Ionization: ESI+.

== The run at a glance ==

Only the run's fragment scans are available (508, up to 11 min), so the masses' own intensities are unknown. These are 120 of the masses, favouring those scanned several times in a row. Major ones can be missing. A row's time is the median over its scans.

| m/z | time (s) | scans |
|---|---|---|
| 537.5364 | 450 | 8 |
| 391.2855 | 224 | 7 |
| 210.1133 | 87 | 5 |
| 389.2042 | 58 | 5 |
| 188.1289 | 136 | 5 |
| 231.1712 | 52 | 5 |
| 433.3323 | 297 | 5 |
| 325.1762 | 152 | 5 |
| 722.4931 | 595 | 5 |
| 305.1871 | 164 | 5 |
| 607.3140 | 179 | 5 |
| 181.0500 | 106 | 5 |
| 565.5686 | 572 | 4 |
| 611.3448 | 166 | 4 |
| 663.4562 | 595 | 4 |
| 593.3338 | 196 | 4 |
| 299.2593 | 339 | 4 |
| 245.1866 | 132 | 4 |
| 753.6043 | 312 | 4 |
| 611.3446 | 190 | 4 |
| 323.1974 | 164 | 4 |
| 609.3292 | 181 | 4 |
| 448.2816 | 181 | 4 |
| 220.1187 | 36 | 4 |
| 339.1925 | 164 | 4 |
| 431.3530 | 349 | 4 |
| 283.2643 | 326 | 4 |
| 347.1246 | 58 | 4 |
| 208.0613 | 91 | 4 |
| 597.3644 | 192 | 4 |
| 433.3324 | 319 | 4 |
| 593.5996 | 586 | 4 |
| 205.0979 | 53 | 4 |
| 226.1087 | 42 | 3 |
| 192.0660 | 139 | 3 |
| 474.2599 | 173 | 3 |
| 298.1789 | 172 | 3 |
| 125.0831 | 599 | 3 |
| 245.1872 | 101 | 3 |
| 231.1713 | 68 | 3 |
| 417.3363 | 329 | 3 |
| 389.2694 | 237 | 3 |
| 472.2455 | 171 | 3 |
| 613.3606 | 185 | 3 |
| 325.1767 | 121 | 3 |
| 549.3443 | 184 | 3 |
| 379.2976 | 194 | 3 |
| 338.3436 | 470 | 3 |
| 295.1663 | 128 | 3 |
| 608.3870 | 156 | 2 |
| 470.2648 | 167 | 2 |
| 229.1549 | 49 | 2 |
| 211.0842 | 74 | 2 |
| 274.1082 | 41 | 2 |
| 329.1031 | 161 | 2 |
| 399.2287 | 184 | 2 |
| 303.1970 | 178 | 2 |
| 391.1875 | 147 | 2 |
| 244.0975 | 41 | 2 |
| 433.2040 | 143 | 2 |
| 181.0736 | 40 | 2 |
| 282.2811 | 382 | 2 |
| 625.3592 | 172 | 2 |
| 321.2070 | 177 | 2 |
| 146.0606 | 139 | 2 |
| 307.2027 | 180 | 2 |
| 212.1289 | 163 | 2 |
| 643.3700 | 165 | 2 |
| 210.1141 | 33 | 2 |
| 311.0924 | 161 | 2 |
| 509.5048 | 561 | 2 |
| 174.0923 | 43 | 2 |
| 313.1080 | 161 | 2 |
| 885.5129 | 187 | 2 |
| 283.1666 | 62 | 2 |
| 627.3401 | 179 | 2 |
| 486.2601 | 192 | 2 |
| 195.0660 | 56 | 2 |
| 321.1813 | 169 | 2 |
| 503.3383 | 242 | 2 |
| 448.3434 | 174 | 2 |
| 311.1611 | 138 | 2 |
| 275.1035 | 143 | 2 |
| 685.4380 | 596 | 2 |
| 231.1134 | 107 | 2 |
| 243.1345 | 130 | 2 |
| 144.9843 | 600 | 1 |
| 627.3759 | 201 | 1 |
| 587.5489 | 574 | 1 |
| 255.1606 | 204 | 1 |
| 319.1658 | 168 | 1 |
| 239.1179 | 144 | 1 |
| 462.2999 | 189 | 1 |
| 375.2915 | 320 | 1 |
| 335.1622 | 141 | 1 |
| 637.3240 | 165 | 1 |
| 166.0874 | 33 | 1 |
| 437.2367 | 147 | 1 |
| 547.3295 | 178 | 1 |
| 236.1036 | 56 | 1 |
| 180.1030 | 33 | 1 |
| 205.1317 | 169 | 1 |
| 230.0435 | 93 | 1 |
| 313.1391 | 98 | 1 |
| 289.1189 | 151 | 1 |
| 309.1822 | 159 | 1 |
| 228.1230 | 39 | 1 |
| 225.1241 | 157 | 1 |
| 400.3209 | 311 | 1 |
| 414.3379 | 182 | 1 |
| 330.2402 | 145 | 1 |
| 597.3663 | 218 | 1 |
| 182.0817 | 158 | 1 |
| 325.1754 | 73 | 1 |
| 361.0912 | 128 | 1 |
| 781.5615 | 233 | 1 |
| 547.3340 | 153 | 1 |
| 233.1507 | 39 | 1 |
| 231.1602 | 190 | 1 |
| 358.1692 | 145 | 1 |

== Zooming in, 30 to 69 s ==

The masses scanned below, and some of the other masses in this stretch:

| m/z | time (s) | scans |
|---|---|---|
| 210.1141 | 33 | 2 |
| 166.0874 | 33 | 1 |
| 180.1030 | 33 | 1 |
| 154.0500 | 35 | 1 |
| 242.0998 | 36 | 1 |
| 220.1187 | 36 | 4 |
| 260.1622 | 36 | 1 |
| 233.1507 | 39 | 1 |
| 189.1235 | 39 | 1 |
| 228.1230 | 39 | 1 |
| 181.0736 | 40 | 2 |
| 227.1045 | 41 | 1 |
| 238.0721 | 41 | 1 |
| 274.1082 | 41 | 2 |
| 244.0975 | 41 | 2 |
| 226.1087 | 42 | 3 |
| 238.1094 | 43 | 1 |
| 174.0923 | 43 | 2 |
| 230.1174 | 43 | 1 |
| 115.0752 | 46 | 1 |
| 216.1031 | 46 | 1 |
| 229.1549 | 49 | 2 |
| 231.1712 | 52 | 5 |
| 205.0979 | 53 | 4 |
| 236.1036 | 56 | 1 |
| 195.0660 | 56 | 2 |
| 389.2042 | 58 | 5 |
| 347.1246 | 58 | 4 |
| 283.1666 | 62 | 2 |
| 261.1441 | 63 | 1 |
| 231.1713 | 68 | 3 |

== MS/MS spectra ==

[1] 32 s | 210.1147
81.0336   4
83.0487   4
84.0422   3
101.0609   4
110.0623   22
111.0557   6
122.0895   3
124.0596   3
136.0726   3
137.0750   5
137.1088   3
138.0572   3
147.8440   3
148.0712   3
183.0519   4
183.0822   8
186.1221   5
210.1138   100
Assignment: No formula scored well. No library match.

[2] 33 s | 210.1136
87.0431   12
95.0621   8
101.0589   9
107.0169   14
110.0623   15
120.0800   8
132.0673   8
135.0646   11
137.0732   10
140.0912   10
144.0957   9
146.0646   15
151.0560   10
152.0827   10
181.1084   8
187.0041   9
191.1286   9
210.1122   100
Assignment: Ion formula probably C11H16NO3+. This scan alone may not settle the call.

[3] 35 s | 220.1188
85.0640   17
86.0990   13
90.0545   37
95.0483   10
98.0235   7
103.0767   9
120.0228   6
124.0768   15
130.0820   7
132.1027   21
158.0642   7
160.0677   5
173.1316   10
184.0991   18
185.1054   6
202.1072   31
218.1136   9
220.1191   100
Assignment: The ion is C9H18NO5+.

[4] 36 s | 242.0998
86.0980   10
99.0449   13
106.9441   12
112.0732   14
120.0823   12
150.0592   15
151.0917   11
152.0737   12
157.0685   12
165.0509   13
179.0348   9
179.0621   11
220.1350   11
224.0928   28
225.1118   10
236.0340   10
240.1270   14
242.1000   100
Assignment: The ion is C9H17NNaO5+. This ion alone may not settle the call.

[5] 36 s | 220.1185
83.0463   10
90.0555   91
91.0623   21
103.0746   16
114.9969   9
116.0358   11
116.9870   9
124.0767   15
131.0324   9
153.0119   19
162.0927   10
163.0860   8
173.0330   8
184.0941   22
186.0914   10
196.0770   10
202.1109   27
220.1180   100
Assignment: [M+H]+ of C9H17NO5; best candidate, uncertain: pantothenic acid, CC(C)(CO)C(O)C(=O)NCCC(=O)O.

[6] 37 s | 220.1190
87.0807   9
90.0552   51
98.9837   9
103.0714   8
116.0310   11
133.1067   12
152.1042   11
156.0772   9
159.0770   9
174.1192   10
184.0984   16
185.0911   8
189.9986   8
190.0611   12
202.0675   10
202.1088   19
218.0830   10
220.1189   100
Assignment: [M+H]+ of C9H17NO5; best candidate, uncertain: pantothenic acid, CC(C)(CO)C(O)C(=O)NCCC(=O)O.

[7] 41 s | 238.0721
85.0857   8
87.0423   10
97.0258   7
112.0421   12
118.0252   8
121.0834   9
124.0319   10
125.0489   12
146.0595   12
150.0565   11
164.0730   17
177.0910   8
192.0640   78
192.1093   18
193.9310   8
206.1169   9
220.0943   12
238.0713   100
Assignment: The ion is C11H12NO5+. This scan alone may not settle the call.

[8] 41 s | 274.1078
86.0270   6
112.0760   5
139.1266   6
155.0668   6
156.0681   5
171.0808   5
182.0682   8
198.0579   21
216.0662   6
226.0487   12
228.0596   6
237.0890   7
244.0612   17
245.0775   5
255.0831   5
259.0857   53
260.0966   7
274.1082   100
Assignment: Likely formula C15H15NO4 ([M+H]+, ion C15H16NO4+).

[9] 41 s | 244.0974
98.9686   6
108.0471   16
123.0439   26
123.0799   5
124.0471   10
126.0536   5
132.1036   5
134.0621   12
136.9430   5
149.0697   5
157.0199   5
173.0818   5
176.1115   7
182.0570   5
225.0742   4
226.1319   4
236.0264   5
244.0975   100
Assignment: The ion is C14H14NO3+.

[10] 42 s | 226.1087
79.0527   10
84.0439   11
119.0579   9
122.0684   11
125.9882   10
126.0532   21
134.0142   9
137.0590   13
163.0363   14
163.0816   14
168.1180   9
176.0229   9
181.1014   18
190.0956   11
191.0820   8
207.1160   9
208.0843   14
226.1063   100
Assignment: Ion formula probably C11H16NO4+. This scan alone may not settle the call.

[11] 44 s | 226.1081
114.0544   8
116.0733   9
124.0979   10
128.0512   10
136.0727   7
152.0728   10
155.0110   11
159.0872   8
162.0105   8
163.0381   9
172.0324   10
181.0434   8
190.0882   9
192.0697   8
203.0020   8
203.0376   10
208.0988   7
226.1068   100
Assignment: Ion formula probably C11H16NO4+. This scan alone may not settle the call.

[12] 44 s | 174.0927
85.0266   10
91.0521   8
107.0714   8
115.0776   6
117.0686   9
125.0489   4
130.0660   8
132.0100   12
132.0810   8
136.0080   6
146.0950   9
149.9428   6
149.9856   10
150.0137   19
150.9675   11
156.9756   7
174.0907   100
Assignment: Ion formula probably C11H12NO+. This scan alone may not settle the call.

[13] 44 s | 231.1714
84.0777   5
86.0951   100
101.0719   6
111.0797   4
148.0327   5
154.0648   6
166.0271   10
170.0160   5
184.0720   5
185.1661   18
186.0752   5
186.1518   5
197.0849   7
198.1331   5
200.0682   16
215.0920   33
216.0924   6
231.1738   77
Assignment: Likely formula C11H22N2O3 ([M+H]+, ion C11H23N2O3+).

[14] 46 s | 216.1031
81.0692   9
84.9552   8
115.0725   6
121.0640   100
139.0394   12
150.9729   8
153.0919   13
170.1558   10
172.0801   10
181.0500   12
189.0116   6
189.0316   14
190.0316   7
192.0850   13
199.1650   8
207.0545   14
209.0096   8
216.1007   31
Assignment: Low-mass fragments fit 81.0692 C6H9+. Formula candidates: C13H14NO2+ 0.16. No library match.

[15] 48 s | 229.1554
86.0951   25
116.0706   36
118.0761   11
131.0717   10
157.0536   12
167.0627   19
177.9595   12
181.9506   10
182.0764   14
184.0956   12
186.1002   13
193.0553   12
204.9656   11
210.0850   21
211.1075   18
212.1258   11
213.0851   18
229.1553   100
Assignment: The ion is C11H21N2O3+. This scan alone may not settle the call.

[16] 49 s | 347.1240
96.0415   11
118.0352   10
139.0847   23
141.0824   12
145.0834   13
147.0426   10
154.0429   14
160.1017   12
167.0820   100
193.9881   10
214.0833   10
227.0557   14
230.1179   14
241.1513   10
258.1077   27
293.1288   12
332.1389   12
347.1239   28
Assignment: Ion formula probably C17H19N2O6+. This scan alone may not settle the call.

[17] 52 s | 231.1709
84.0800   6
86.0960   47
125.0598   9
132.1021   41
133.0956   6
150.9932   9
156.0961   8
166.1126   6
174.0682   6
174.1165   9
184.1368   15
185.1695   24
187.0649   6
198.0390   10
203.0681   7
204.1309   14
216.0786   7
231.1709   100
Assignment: Likely formula C11H22N2O3 ([M+H]+, ion C11H23N2O3+).

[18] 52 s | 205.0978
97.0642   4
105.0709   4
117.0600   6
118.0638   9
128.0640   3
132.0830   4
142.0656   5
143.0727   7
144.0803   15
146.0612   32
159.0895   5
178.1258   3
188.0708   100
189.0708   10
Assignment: Likely Tryptophan, NC(Cc1c[nH]c2ccccc12)C(=O)O (C11H12N2O2, [M+H]+). Likely class: Indoles and derivatives. This scan alone may not settle the call.
Fragment ions: m/z 188.0708 C11H10NO2+ (loss of NH3); m/z 144.0803 C10H10N+ (loss of CH3NO2); m/z 142.0656 C10H8N+ (loss of CH5NO2); m/z 105.0709 C8H9+
Ranked candidates for C11H12N2O2 [M+H]+: Tryptophan, NC(Cc1c[nH]c2ccccc12)C(=O)O: 0.87; none of these: 0.13

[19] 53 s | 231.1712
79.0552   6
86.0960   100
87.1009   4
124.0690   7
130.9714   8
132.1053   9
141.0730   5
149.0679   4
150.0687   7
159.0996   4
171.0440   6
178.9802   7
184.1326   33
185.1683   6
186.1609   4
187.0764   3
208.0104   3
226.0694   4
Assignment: Likely formula C11H22N2O3 ([M+H]+, ion C11H23N2O3+).
Fragment ions: m/z 184.1326 C10H18NO2+ (loss of CH5NO); m/z 86.0960 C5H12N+; m/z 79.0552 C6H7+

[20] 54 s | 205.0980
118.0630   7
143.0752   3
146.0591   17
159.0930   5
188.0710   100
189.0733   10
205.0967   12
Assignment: Putatively Tryptophan (C11H12N2O2, [M+H]+): NC(Cc1c[nH]c2ccccc12)C(=O)O The spectrum does not separate it from O=C(O)CNCc1c[nH]c2ccccc12.
Fragment ions: m/z 205.0967 C11H13N2O2+ precursor; m/z 188.0710 C11H10NO2+ (loss of NH3); m/z 146.0591 C9H8NO+ (loss of C2H5NO)

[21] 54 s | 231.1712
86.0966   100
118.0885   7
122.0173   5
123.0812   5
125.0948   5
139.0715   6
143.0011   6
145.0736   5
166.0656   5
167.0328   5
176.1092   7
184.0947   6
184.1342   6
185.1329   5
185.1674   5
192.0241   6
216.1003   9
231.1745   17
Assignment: Likely formula C11H22N2O3 ([M+H]+, ion C11H23N2O3+).
Fragment ions: m/z 184.1342 C10H18NO2+ (loss of CH5NO); m/z 123.0812 C8H11O+; m/z 86.0966 C5H12N+

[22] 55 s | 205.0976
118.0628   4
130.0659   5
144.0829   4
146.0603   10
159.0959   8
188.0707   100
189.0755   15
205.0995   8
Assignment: Likely Tryptophan, NC(Cc1c[nH]c2ccccc12)C(=O)O (C11H12N2O2, [M+H]+).
Fragment ions: m/z 188.0707 C11H10NO2+ (loss of NH3); m/z 146.0603 C9H8NO+ (loss of C2H5NO); m/z 130.0659 C9H8N+ indolylmethyl (quinolinium)
Ranked candidates for C11H12N2O2 [M+H]+: Tryptophan, NC(Cc1c[nH]c2ccccc12)C(=O)O: 0.81; none of these: 0.19

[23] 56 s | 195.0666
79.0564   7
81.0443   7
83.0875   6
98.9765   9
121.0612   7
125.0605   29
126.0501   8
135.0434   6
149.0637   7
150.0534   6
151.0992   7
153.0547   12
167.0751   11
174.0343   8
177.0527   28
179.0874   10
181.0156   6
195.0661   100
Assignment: Ion formula probably C10H11O4+.

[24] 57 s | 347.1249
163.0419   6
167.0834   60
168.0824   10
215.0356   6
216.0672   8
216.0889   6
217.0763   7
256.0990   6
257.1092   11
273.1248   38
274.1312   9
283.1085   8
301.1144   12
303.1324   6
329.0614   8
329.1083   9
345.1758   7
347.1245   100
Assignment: Ion formula probably C17H19N2O6+. This scan alone may not settle the call.

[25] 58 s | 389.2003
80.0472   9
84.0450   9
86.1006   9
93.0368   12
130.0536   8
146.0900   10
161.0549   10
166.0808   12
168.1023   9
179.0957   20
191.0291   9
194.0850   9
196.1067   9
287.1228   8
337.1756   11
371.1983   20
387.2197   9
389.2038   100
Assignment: Low-mass fragments fit 84.0450 C4H6NO+. Commonly read as 84.0450 (glutamate or glutamine fragment), though other structures fit. No formula scored well. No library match.

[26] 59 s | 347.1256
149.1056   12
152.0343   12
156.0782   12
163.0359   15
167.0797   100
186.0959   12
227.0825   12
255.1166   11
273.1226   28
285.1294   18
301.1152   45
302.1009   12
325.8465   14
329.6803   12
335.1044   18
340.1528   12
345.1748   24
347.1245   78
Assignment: Ion formula probably C17H19N2O6+. This scan alone may not settle the call.

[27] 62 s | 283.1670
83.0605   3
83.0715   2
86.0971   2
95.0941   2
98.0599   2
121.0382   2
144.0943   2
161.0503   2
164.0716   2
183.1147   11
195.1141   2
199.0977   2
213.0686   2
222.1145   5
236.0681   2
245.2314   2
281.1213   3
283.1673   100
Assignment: Low-mass fragments fit 86.0971 C5H12N+, 83.0605 C4H7N2+. No formula scored well. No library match.

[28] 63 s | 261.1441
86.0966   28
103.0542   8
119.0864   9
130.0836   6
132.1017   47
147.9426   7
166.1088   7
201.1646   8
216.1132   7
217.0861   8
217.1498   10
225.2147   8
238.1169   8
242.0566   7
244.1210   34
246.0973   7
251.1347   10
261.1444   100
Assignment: Likely formula C11H20N2O5 ([M+H]+, ion C11H21N2O5+).

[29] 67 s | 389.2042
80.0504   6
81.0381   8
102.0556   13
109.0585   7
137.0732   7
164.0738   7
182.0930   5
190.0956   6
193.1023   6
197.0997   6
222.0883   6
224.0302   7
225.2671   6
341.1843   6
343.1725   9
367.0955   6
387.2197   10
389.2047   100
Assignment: Low-mass fragments fit 102.0556 C4H8NO2+, 80.0504 C5H6N+. No formula scored well. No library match.

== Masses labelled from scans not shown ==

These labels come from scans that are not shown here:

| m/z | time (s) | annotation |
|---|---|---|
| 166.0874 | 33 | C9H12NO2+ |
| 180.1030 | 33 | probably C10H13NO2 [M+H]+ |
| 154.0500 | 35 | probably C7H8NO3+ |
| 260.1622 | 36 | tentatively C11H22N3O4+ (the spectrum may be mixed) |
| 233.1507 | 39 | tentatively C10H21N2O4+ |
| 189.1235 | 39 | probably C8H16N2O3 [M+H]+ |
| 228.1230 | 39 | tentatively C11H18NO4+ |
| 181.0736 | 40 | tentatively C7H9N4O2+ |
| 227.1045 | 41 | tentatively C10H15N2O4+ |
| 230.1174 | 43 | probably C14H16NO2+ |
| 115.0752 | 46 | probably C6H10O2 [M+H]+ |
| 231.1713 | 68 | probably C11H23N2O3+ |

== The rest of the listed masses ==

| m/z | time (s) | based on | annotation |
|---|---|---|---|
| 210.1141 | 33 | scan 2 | tentatively C11H16NO3+ |
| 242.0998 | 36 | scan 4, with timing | probably [M+Na]+ of the molecule that gives 220.1187 (tentatively pantothenic acid) |
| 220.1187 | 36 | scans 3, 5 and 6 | tentatively pantothenic acid, C9H17NO5 [M+H]+ |
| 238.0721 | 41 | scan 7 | probably C11H12NO5+ |
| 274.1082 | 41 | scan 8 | probably C15H15NO4 [M+H]+ |
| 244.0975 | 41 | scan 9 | probably C14H14NO3+ |
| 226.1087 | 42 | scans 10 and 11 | tentatively C11H16NO4+ |
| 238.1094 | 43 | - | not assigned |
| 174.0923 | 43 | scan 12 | tentatively C11H12NO+ |
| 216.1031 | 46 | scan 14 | not assigned |
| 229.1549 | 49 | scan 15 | probably C11H21N2O3+ |
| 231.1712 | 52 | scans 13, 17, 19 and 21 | probably C11H22N2O3 [M+H]+ |
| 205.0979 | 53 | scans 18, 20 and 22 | likely Tryptophan, C11H12N2O2 [M+H]+ |
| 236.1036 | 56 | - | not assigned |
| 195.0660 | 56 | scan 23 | tentatively C10H11O4+ |
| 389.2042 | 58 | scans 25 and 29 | not assigned |
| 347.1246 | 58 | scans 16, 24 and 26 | tentatively C17H19N2O6+ |
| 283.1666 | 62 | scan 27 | not assigned |
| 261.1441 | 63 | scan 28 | probably C11H20N2O5 [M+H]+ |

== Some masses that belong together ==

- At 36 s, 2 masses probably come from one molecule, tentatively pantothenic acid (C9H17NO5): 220.1187 [M+H]+ and 242.0998 [M+Na]+.